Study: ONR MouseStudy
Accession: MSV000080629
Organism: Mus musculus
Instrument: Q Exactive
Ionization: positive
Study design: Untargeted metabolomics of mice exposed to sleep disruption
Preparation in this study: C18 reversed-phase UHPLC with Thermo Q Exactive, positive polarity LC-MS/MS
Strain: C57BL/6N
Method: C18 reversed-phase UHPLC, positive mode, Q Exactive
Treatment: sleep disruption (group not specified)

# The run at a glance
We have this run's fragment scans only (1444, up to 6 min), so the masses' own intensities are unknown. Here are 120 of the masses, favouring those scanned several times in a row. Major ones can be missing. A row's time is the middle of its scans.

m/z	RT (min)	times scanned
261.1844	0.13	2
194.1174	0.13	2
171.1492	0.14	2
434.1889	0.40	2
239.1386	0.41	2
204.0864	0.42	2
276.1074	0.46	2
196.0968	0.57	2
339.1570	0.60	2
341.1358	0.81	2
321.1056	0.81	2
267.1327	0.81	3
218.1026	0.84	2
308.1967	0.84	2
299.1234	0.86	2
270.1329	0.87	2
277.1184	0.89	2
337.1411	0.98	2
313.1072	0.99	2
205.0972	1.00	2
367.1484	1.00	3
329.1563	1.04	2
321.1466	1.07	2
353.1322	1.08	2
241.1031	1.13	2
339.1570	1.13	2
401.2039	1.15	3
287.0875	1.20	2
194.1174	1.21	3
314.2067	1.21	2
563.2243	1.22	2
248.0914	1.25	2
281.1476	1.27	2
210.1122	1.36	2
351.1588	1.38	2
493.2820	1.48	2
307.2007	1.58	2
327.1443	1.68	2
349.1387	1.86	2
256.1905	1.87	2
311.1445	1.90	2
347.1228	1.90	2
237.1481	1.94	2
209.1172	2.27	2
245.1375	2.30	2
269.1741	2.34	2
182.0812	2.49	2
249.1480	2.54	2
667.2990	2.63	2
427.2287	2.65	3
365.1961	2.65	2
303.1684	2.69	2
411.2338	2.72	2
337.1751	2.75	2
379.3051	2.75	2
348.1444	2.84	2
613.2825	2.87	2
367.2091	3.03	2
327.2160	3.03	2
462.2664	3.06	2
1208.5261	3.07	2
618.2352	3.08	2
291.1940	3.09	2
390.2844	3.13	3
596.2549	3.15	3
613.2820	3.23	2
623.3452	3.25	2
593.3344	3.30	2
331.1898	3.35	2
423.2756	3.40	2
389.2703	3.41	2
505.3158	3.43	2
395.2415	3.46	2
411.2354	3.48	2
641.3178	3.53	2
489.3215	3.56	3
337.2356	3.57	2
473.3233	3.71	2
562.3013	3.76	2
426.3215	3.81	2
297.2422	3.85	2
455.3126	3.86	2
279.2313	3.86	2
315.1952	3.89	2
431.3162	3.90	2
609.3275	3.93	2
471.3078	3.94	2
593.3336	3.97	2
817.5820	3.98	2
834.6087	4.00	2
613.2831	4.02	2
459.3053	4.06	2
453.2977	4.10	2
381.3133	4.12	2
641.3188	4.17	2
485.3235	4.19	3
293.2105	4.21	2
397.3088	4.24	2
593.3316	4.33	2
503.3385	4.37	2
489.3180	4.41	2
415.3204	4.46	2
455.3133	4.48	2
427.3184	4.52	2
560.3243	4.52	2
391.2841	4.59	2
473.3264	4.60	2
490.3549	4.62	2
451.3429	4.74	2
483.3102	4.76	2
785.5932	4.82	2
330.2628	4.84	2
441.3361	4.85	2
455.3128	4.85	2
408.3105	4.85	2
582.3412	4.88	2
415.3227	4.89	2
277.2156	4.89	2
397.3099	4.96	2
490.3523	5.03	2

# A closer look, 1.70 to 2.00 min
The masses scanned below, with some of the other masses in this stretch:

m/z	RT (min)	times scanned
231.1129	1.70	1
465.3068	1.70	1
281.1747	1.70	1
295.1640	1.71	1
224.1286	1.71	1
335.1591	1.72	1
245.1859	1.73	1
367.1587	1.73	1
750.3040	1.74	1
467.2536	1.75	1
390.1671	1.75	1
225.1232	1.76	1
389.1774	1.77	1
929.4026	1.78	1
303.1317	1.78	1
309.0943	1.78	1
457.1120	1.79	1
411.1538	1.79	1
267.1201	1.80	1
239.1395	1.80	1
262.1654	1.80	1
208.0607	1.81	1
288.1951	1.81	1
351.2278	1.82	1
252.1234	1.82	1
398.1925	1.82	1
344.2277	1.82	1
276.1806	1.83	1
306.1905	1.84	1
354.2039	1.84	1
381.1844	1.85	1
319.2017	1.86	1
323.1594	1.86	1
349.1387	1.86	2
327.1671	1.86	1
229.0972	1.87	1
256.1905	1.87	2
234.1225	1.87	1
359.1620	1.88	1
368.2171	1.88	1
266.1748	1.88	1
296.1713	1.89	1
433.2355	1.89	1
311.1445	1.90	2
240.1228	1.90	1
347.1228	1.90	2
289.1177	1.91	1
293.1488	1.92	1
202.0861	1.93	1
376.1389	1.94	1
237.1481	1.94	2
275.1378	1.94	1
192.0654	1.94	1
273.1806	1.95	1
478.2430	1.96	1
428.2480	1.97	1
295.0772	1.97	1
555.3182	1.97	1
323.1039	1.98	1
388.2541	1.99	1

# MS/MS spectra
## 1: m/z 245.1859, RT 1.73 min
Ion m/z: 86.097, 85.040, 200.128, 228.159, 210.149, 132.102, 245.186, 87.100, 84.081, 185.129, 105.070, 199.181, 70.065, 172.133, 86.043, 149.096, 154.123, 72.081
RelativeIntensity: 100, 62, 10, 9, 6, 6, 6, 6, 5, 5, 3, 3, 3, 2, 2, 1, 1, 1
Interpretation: Likely formula C12H24N2O3 ([M+H]+, ion C12H25N2O3+).
Peak assignments: 245.186: precursor | 228.159: C12H22NO3+ loss of NH3 | 210.149: C12H20NO2+ loss of H2O + NH3 | 200.128: C10H18NO3+ loss of C2H7N | 185.129: C9H17N2O2+ loss of C3H8O | 132.102: C6H14NO2+ loss of C6H11NO | 86.097: C5H12N+ loss of C7H13NO3 | 85.040: C3H5N2O+ loss of C9H20O2 | 84.081: C5H10N+ loss of C7H15NO3
Candidates for C12H24N2O3 [M+H]+, with the chance of each: H-Leu-Ile-OH, CCC(C)C(NC(=O)C(N)CC(C)C)C(=O)O, p=0.07 | Leucylleucine, CC(C)CC(N)C(=O)NC(CC(C)C)C(=O)O, p=0.05 | not listed, p=0.88

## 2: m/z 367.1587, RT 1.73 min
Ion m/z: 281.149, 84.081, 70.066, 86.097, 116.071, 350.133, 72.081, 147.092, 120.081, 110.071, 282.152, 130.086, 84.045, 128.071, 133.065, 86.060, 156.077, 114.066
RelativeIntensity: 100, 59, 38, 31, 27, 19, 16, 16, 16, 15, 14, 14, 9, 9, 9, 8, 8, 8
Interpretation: Ion formula probably C16H23N4O6+. This scan alone may not settle the call.
Peak assignments: 350.133: C16H20N3O6+ loss of NH3 | 281.149: C14H21N2O4+ loss of C2H2N2O2 | 156.077: C6H10N3O2+ | 147.092: C9H11N2+ | 133.065: C9H9O+ | 130.086: C6H12NO2+ | 128.071: C6H10NO2+ | 120.081: C8H10N+ | 116.071: C5H10NO2+ | 114.066: C4H8N3O+ | 110.071: C5H8N3+ | 86.097: C5H12N+ | 86.060: C4H8NO+ | 84.081: C5H10N+ | 84.045: C4H6NO+ | 72.081: C4H10N+ | 70.066: C4H8N+

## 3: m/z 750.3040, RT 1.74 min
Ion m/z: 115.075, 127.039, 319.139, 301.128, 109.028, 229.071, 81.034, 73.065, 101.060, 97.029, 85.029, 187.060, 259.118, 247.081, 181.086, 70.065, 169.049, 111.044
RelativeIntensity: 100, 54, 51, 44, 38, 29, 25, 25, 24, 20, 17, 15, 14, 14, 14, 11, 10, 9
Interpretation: Fragments with one fitting formula: 85.029 C4H5O2+, 70.065 C4H8N+. No confident formula. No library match.

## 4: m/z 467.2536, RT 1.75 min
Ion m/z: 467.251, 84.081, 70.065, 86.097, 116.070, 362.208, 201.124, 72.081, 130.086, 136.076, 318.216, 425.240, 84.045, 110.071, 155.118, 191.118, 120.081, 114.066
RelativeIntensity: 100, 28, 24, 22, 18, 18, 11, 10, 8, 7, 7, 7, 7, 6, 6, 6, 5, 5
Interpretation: Fragments with one fitting formula: 120.081 C8H10N+, 116.070 C5H10NO2+, 86.097 C5H12N+, 84.081 C5H10N+, 84.045 C4H6NO+, 72.081 C4H10N+, 70.065 C4H8N+. Often a marker: 120.081 (phenylalanine immonium), 86.097 (leucine or isoleucine immonium), 84.081 (lysine or pipecolate immonium); isomers are possible. No confident formula. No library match.

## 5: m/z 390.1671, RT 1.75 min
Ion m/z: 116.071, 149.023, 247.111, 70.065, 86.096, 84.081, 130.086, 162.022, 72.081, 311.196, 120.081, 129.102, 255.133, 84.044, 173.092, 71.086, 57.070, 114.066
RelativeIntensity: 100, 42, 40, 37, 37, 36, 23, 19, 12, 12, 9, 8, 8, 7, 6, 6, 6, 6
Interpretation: Fragments with one fitting formula: 120.081 C8H10N+, 116.071 C5H10NO2+, 86.096 C5H12N+, 84.081 C5H10N+, 84.044 C4H6NO+, 72.081 C4H10N+, 71.086 C5H11+, 70.065 C4H8N+, 57.070 C4H9+. Often a marker: 86.096 (leucine or isoleucine immonium), 84.081 (lysine or pipecolate immonium), 70.065 (proline immonium); isomers are possible. Formula candidates: C19H24N3O6+ 0.32. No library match.

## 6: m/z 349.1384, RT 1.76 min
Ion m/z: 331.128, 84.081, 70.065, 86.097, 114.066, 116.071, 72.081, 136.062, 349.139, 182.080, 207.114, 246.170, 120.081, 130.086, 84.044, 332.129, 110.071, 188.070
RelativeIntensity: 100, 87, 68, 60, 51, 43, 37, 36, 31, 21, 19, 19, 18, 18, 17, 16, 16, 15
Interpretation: Precursor loses H2O to 331.128. Formula candidates: C17H21N2O6+ 0.86. If right, neutral C17H20N2O6, [M+H]+. If C17H21N2O6+: peaks explained: 331.128 C17H19N2O5+, 207.114 C11H15N2O2+, 188.070 C11H10NO2+, 182.080 C9H12NO3+, 136.062 C4H10NO4+, 130.086 C6H12NO2+, 120.081 C8H10N+, 116.071 C5H10NO2+, 86.097 C5H12N+, 84.081 C5H10N+, 84.044 C4H6NO+, 72.081 C4H10N+, 70.065 C4H8N+. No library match.

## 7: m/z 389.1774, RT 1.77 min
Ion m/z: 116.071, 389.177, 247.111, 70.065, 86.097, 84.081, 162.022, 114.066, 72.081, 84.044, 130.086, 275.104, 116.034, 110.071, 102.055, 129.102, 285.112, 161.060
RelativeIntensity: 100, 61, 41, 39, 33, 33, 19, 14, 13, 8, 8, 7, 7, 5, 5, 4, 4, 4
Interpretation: Fragments with one fitting formula: 116.071 C5H10NO2+, 116.034 C4H6NO3+, 102.055 C4H8NO2+, 86.097 C5H12N+, 84.081 C5H10N+, 84.044 C4H6NO+, 72.081 C4H10N+, 70.065 C4H8N+. Often a marker: 86.097 (leucine or isoleucine immonium), 84.081 (lysine or pipecolate immonium), 70.065 (proline immonium); isomers are possible. No confident formula. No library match.

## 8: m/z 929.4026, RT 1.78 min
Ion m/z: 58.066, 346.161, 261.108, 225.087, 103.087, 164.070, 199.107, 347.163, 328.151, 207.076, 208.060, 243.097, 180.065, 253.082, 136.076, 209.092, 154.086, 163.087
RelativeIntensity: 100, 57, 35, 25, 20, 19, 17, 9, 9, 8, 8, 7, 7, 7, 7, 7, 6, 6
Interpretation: Fragments with one fitting formula: 103.087 C4H11N2O+, 58.066 C3H8N+. No confident formula. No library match.

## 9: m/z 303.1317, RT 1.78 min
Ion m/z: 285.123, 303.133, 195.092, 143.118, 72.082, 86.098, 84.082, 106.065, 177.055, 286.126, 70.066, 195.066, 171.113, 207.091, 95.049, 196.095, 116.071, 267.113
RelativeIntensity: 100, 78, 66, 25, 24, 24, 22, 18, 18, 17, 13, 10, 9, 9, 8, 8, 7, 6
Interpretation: Likely formula C16H18N2O4 ([M+H]+, ion C16H19N2O4+).
Peak assignments: 303.133: precursor | 285.123: C16H17N2O3+ loss of H2O | 267.113: C16H15N2O2+ loss of 2 H2O | 207.091: C14H11N2+ | 195.092: C13H11N2+ loss of C3H8O4 | 195.066: C10H11O4+ loss of C6H8N2 | 177.055: C10H9O3+ loss of C6H10N2O | 171.113: C8H15N2O2+ loss of C8H4O2 | 116.071: C5H10NO2+ loss of C11H9NO2 | 106.065: C7H8N+ loss of C9H11NO4 | 95.049: C6H7O+ | 86.098: C5H12N+ | 84.082: C5H10N+ | 72.082: C4H10N+
Candidates for C16H18N2O4 [M+H]+, with the chance of each: Aspergillspin B, OCC(O)C(O)CC(O)c1nccc2c1[nH]c1ccccc12, p=0.52 | not listed, p=0.48

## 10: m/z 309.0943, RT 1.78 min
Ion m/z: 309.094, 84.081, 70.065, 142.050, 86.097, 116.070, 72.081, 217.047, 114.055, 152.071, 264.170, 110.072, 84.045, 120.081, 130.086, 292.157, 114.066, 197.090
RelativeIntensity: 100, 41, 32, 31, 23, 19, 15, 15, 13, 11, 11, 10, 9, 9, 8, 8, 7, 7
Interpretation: Fragments with one fitting formula: 142.050 C6H8NO3+, 120.081 C8H10N+, 116.070 C5H10NO2+, 114.055 C5H8NO2+, 86.097 C5H12N+, 84.081 C5H10N+, 84.045 C4H6NO+, 72.081 C4H10N+, 70.065 C4H8N+. Often a marker: 120.081 (phenylalanine immonium), 86.097 (leucine or isoleucine immonium), 84.081 (lysine or pipecolate immonium); isomers are possible. No confident formula. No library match.

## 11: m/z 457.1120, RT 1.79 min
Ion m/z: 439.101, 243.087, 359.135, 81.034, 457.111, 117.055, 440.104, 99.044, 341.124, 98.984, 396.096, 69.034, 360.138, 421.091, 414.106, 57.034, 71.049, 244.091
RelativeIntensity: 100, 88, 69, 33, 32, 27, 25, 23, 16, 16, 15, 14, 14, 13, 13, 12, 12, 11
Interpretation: Level 2: flavin mononucleotide | C17H21N4O9P | [M+H]+ | C(O)(COP(=O)(O)O)C(O)C(O)Cn1c2nc(=O)[nH]c(=O)c-2nc2cc(C)c(C)cc21.
Peak assignments: 457.111: precursor | 439.101: C17H20N4O8P+ loss of H2O | 421.091: C17H18N4O7P+ loss of 2 H2O | 414.106: C16H21N3O8P+ loss of HNCO | 396.096: C16H19N3O7P+ loss of CH3NO2 | 359.135: C17H19N4O5+ loss of H3PO4 | 117.055: C5H9O3+ | 99.044: C5H7O2+ | 81.034: C5H5O+ | 71.049: C4H7O+ | 69.034: C4H5O+ | 57.034: C3H5O+

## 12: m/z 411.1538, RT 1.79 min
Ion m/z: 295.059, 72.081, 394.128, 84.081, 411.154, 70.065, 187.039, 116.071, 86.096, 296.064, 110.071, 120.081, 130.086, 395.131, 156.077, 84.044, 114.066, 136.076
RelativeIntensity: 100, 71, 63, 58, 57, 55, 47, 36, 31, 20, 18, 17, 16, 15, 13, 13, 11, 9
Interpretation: Precursor loses NH3 to 394.128. Fragments with one fitting formula: 120.081 C8H10N+, 116.071 C5H10NO2+, 86.096 C5H12N+, 84.081 C5H10N+, 84.044 C4H6NO+, 72.081 C4H10N+, 70.065 C4H8N+. Often a marker: 120.081 (phenylalanine immonium), 86.096 (leucine or isoleucine immonium), 84.081 (lysine or pipecolate immonium); isomers are possible. Formula candidates: C14H27N4O8S+ 0.44; C20H24N2NaO6+ 0.19; C17H23N4O8+ 0.11. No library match.

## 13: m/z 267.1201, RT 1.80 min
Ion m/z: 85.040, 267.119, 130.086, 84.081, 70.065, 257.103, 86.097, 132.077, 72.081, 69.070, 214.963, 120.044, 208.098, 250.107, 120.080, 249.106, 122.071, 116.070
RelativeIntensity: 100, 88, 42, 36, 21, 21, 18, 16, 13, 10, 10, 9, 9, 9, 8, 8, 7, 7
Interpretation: Fragments with one fitting formula: 116.070 C5H10NO2+, 86.097 C5H12N+, 85.040 C3H5N2O+, 84.081 C5H10N+, 72.081 C4H10N+, 70.065 C4H8N+, 69.070 C5H9+. Often a marker: 86.097 (leucine or isoleucine immonium), 84.081 (lysine or pipecolate immonium), 70.065 (proline immonium); isomers are possible. Formula candidates: C10H15N6O3+ 0.14. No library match.

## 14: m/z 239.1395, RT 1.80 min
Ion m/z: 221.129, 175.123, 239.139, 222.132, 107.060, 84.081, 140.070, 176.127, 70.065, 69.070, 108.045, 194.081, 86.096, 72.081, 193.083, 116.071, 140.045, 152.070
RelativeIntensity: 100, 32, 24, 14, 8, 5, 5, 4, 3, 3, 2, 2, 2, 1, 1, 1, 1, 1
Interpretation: Likely formula C12H18N2O3 ([M+H]+, ion C12H19N2O3+).
Peak assignments: 239.139: precursor | 221.129: C12H17N2O2+ loss of H2O | 175.123: C11H15N2+ loss of CH2O2 + H2O | 140.070: C7H10NO2+ loss of C5H9NO | 107.060: C6H7N2+ loss of C6H12O3 | 84.081: C5H10N+ loss of C7H9NO3

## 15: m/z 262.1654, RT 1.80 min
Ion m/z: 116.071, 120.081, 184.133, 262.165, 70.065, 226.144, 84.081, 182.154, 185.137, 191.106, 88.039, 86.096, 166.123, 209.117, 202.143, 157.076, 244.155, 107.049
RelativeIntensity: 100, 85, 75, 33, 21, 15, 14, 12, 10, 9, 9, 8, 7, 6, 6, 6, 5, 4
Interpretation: Likely formula C12H23NO5 ([M+H]+, ion C12H24NO5+).
Peak assignments: 262.165: precursor | 244.155: C12H22NO4+ loss of H2O | 226.144: C12H20NO3+ loss of 2 H2O | 209.117: C12H17O3+ loss of 2 H2O + NH3 | 202.143: C10H20NO3+ loss of C2H4O2 | 191.106: C12H15O2+ | 184.133: C10H18NO2+ loss of C2H6O3 | 182.154: C11H20NO+ loss of CH4O4 | 166.123: C10H16NO+ | 120.081: C8H10N+ | 116.071: C5H10NO2+ loss of C7H14O3 | 107.049: C7H7O+ | 88.039: C3H6NO2+ loss of C9H18O3 | 86.096: C5H12N+ loss of C7H12O5 | 84.081: C5H10N+ loss of C7H14O5 | 70.065: C4H8N+ loss of C8H16O5

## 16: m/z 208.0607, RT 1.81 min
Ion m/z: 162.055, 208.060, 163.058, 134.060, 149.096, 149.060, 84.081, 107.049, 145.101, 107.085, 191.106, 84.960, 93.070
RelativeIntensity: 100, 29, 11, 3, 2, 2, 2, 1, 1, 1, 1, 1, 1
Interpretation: Likely formula C10H9NO4 ([M+H]+, ion C10H10NO4+).
Peak assignments: 208.060: precursor | 162.055: C9H8NO2+ loss of CH2O2

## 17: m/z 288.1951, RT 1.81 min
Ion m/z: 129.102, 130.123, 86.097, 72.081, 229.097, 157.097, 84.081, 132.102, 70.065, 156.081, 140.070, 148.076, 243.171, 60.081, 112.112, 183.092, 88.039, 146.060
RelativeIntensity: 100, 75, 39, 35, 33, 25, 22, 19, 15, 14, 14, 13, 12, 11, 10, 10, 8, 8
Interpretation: Fragments with one fitting formula: 156.081 C11H10N+, 112.112 C7H14N+, 88.039 C3H6NO2+, 86.097 C5H12N+, 84.081 C5H10N+, 72.081 C4H10N+, 70.065 C4H8N+, 60.081 C3H10N+. Often a marker: 86.097 (leucine or isoleucine immonium), 84.081 (lysine or pipecolate immonium), 70.065 (proline immonium); isomers are possible. No confident formula. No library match.

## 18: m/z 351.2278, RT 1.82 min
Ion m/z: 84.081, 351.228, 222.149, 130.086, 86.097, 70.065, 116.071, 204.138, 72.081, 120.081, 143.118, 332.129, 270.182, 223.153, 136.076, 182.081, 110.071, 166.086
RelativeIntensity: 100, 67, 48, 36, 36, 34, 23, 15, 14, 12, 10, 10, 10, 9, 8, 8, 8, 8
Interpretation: Ion formula probably C19H31N2O4+. This scan alone may not settle the call.
Peak assignments: 351.228: precursor | 222.149: C13H20NO2+ loss of C6H11NO2 | 204.138: C13H18NO+ loss of C6H13NO3 | 182.081: C9H12NO3+ loss of C10H19NO | 166.086: C9H12NO2+ loss of C10H19NO2 | 143.118: C7H15N2O+ | 136.076: C8H10NO+ | 130.086: C6H12NO2+ | 120.081: C8H10N+ | 116.071: C5H10NO2+ | 86.097: C5H12N+ | 84.081: C5H10N+ | 72.081: C4H10N+ | 70.065: C4H8N+

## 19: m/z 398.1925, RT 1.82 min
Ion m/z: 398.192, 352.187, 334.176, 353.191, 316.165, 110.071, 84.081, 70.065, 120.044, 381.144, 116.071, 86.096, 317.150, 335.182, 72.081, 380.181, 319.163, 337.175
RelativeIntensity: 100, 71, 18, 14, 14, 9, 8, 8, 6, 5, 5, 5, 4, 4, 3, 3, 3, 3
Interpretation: Ion formula probably C18H28N3O7+.
Peak assignments: 398.192: precursor | 380.181: C18H26N3O6+ loss of H2O | 352.187: C17H26N3O5+ loss of CH2O2 | 334.176: C17H24N3O4+ loss of CH2O2 + H2O | 319.163: C17H23N2O4+ loss of CH5NO3 | 317.150: C17H21N2O4+ | 316.165: C17H22N3O3+ | 120.044: C7H6NO+ | 116.071: C5H10NO2+ | 110.071: C5H8N3+ | 86.096: C5H12N+ | 84.081: C5H10N+ | 72.081: C4H10N+ | 70.065: C4H8N+

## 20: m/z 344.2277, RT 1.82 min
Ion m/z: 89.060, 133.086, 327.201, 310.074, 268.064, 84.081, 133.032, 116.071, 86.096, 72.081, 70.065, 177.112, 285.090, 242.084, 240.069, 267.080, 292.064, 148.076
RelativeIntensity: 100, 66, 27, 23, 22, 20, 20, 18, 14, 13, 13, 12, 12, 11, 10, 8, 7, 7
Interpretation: Likely heptaethylene glycol, OCCOCCOCCOCCOCCOCCOCCO (C14H30O8, [M+NH4]+).
Peak assignments: 327.201: C14H31O8+ loss of NH3 | 177.112: C8H17O4+ (piece *CCOCCOCCOCCO) | 89.060: C4H9O2+ (piece *CCOCCO)
Candidates for C14H30O8 [M+NH4]+, with the chance of each: heptaethylene glycol, OCCOCCOCCOCCOCCOCCOCCO, p=0.82 | not listed, p=0.18

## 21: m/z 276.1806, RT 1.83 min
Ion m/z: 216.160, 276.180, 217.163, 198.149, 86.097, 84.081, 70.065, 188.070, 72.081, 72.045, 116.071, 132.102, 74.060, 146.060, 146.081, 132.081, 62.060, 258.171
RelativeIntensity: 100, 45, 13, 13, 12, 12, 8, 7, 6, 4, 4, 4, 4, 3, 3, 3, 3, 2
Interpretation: Likely formula C13H25NO5 ([M+H]+, ion C13H26NO5+).
Peak assignments: 276.180: precursor | 216.160: C11H22NO3+ loss of C2H4O2 | 198.149: C11H20NO2+ loss of C2H6O3 | 116.071: C5H10NO2+ loss of C8H16O3 | 86.097: C5H12N+ loss of C8H14O5 | 84.081: C5H10N+ loss of C8H16O5 | 72.081: C4H10N+ | 72.045: C3H6NO+ | 70.065: C4H8N+

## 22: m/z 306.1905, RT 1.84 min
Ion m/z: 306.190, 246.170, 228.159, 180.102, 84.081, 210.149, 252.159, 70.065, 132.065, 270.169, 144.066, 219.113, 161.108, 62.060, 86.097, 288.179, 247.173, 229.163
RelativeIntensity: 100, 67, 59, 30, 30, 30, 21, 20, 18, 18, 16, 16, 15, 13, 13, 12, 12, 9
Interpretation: Likely formula C14H27NO6 ([M+H]+, ion C14H28NO6+).
Peak assignments: 306.190: precursor | 288.179: C14H26NO5+ loss of H2O | 270.169: C14H24NO4+ loss of 2 H2O | 252.159: C14H22NO3+ loss of 3 H2O | 246.170: C12H24NO4+ loss of C2H4O2 | 228.159: C12H22NO3+ loss of C2H6O3 | 210.149: C12H20NO2+ | 144.066: C6H10NO3+ loss of C8H18O3 | 132.065: C5H10NO3+ loss of C9H18O3 | 86.097: C5H12N+ | 84.081: C5H10N+ | 70.065: C4H8N+ | 62.060: C2H8NO+

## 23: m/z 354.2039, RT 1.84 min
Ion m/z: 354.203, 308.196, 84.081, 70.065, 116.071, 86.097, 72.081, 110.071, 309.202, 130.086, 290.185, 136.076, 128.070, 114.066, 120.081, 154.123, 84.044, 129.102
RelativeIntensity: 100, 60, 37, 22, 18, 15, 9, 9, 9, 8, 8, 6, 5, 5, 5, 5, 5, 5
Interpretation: Fragments with one fitting formula: 120.081 C8H10N+, 116.071 C5H10NO2+, 86.097 C5H12N+, 84.081 C5H10N+, 84.044 C4H6NO+, 72.081 C4H10N+, 70.065 C4H8N+. Often a marker: 86.097 (leucine or isoleucine immonium), 84.081 (lysine or pipecolate immonium), 70.065 (proline immonium); isomers are possible. Formula candidates: C17H28N3O5+ 0.35. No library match.

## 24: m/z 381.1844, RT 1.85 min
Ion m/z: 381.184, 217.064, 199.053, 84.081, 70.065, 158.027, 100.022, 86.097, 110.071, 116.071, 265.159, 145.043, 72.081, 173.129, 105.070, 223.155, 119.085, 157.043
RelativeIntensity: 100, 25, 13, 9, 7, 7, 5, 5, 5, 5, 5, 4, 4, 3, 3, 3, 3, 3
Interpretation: Fragments with one fitting formula: 119.085 C9H11+, 116.071 C5H10NO2+, 105.070 C8H9+, 86.097 C5H12N+, 84.081 C5H10N+, 72.081 C4H10N+, 70.065 C4H8N+. Often a marker: 86.097 (leucine or isoleucine immonium), 84.081 (lysine or pipecolate immonium), 70.065 (proline immonium); isomers are possible. Formula candidates: C19H29N2O4S+ 0.22. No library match.

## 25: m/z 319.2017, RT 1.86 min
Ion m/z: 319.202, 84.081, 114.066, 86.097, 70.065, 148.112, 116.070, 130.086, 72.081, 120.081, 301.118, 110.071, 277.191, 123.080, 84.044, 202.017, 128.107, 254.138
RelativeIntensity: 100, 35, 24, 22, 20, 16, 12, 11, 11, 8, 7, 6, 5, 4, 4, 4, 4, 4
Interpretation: Ion formula probably C18H27N2O3+.
Peak assignments: 319.202: precursor | 277.191: C16H25N2O2+ loss of C2H2O | 148.112: C10H14N+ loss of C8H13NO3 | 130.086: C6H12NO2+ loss of C12H15NO | 128.107: C7H14NO+ loss of C11H13NO2 | 123.080: C8H11O+ loss of C10H16N2O2 | 120.081: C8H10N+ loss of C10H17NO3 | 116.070: C5H10NO2+ | 86.097: C5H12N+ | 84.081: C5H10N+ | 84.044: C4H6NO+ | 72.081: C4H10N+ | 70.065: C4H8N+

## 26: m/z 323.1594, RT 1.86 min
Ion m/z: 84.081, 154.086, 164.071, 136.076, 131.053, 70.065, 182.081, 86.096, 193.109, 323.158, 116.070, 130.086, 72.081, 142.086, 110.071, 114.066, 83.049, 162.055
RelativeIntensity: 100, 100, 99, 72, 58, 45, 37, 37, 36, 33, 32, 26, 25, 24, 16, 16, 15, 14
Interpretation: Formula candidates: C16H23N2O5+ 0.64. If right, neutral C16H22N2O5, [M+H]+. If C16H23N2O5+: fragments: 182.081 C9H12NO3+, 164.071 C9H10NO2+, 162.055 C9H8NO2+, 154.086 C8H12NO2+, 142.086 C7H12NO2+, 136.076 C8H10NO+, 130.086 C6H12NO2+, 116.070 C5H10NO2+, 86.096 C5H12N+, 84.081 C5H10N+, 83.049 C5H7O+, 72.081 C4H10N+, 70.065 C4H8N+. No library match.

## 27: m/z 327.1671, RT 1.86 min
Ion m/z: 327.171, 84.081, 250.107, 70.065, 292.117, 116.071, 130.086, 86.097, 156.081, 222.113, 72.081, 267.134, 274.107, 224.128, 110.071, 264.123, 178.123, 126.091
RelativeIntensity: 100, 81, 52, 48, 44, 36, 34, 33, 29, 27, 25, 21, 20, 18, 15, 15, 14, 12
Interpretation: Fragments with one fitting formula: 156.081 C11H10N+, 116.071 C5H10NO2+, 86.097 C5H12N+, 84.081 C5H10N+, 72.081 C4H10N+, 70.065 C4H8N+. Often a marker: 86.097 (leucine or isoleucine immonium), 84.081 (lysine or pipecolate immonium), 70.065 (proline immonium); isomers are possible. No confident formula. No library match.

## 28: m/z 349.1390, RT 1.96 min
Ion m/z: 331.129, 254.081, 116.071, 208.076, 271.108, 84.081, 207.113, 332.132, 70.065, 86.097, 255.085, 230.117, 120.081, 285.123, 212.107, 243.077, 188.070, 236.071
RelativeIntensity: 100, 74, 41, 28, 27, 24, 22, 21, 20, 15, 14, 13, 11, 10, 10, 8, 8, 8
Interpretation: Precursor loses H2O to 331.129. Formula candidates: C17H21N2O6+ 0.87. If right, neutral C17H20N2O6, [M+H]+. If C17H21N2O6+: assigned product ions: 331.129 C17H19N2O5+, 285.123 C16H17N2O3+, 271.108 C15H15N2O3+, 254.081 C15H12NO3+, 243.077 C13H11N2O3+, 236.071 C15H10NO2+, 230.117 C14H16NO2+, 212.107 C14H14NO+, 208.076 C14H10NO+, 207.113 C11H15N2O2+, 188.070 C11H10NO2+, 120.081 C8H10N+, 116.071 C5H10NO2+, 86.097 C5H12N+, 84.081 C5H10N+, 70.065 C4H8N+. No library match.

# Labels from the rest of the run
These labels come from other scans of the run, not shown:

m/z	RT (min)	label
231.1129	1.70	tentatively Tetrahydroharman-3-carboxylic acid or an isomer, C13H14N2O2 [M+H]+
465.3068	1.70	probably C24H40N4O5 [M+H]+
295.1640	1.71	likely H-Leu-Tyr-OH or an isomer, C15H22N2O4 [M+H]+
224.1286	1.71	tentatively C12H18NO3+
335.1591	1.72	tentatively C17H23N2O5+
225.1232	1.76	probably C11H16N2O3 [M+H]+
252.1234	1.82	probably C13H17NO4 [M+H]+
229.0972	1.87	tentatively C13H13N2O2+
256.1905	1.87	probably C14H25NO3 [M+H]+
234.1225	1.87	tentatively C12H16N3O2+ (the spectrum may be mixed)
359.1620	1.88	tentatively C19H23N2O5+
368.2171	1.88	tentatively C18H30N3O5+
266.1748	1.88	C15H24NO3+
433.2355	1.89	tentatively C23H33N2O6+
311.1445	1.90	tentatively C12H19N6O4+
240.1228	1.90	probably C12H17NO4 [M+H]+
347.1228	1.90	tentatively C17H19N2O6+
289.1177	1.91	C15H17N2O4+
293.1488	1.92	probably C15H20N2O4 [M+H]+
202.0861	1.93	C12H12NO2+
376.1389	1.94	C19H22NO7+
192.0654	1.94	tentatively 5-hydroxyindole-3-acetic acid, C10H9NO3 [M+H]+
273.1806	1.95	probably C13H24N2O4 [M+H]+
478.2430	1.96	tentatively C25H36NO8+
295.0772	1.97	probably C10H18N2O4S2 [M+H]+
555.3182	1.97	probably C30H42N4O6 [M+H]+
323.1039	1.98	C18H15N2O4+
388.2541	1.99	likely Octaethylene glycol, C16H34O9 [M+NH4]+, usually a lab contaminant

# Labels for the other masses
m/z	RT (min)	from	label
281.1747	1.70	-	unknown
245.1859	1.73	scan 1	probably C12H24N2O3 [M+H]+
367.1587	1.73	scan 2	tentatively C16H23N4O6+
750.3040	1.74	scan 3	unknown
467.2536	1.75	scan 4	unknown
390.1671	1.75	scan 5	unknown
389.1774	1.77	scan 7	unknown
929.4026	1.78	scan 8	unknown
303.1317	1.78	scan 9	probably C16H18N2O4 [M+H]+
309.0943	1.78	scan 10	unknown
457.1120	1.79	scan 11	putatively flavin mononucleotide, C17H21N4O9P [M+H]+
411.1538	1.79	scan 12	unknown
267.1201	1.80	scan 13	unknown
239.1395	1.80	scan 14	probably C12H18N2O3 [M+H]+
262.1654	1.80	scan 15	probably C12H23NO5 [M+H]+
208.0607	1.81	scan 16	probably C10H9NO4 [M+H]+
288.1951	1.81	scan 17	unknown
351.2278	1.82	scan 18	tentatively C19H31N2O4+
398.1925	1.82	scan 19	tentatively C18H28N3O7+
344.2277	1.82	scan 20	likely heptaethylene glycol, C14H30O8 [M+NH4]+, usually a lab contaminant
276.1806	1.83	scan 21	probably C13H25NO5 [M+H]+
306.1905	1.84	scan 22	probably C14H27NO6 [M+H]+
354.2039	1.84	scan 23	unknown
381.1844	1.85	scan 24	unknown
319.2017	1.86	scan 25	tentatively C18H27N2O3+
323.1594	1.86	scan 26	unknown
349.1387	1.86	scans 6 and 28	unknown
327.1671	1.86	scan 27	unknown
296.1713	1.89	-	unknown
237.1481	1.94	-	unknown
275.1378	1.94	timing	probably [M+H-H2O]+ of the molecule that gives 293.1488 (C15H20N2O4)
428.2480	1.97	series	likely a PEG-type polymer or detergent, in a series 44.026 Da apart in neutral mass

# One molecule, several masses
- At 1.92 min, 2 masses probably come from one molecule, C15H20N2O4: 293.1488 [M+H]+ and 275.1378 [M+H-H2O]+.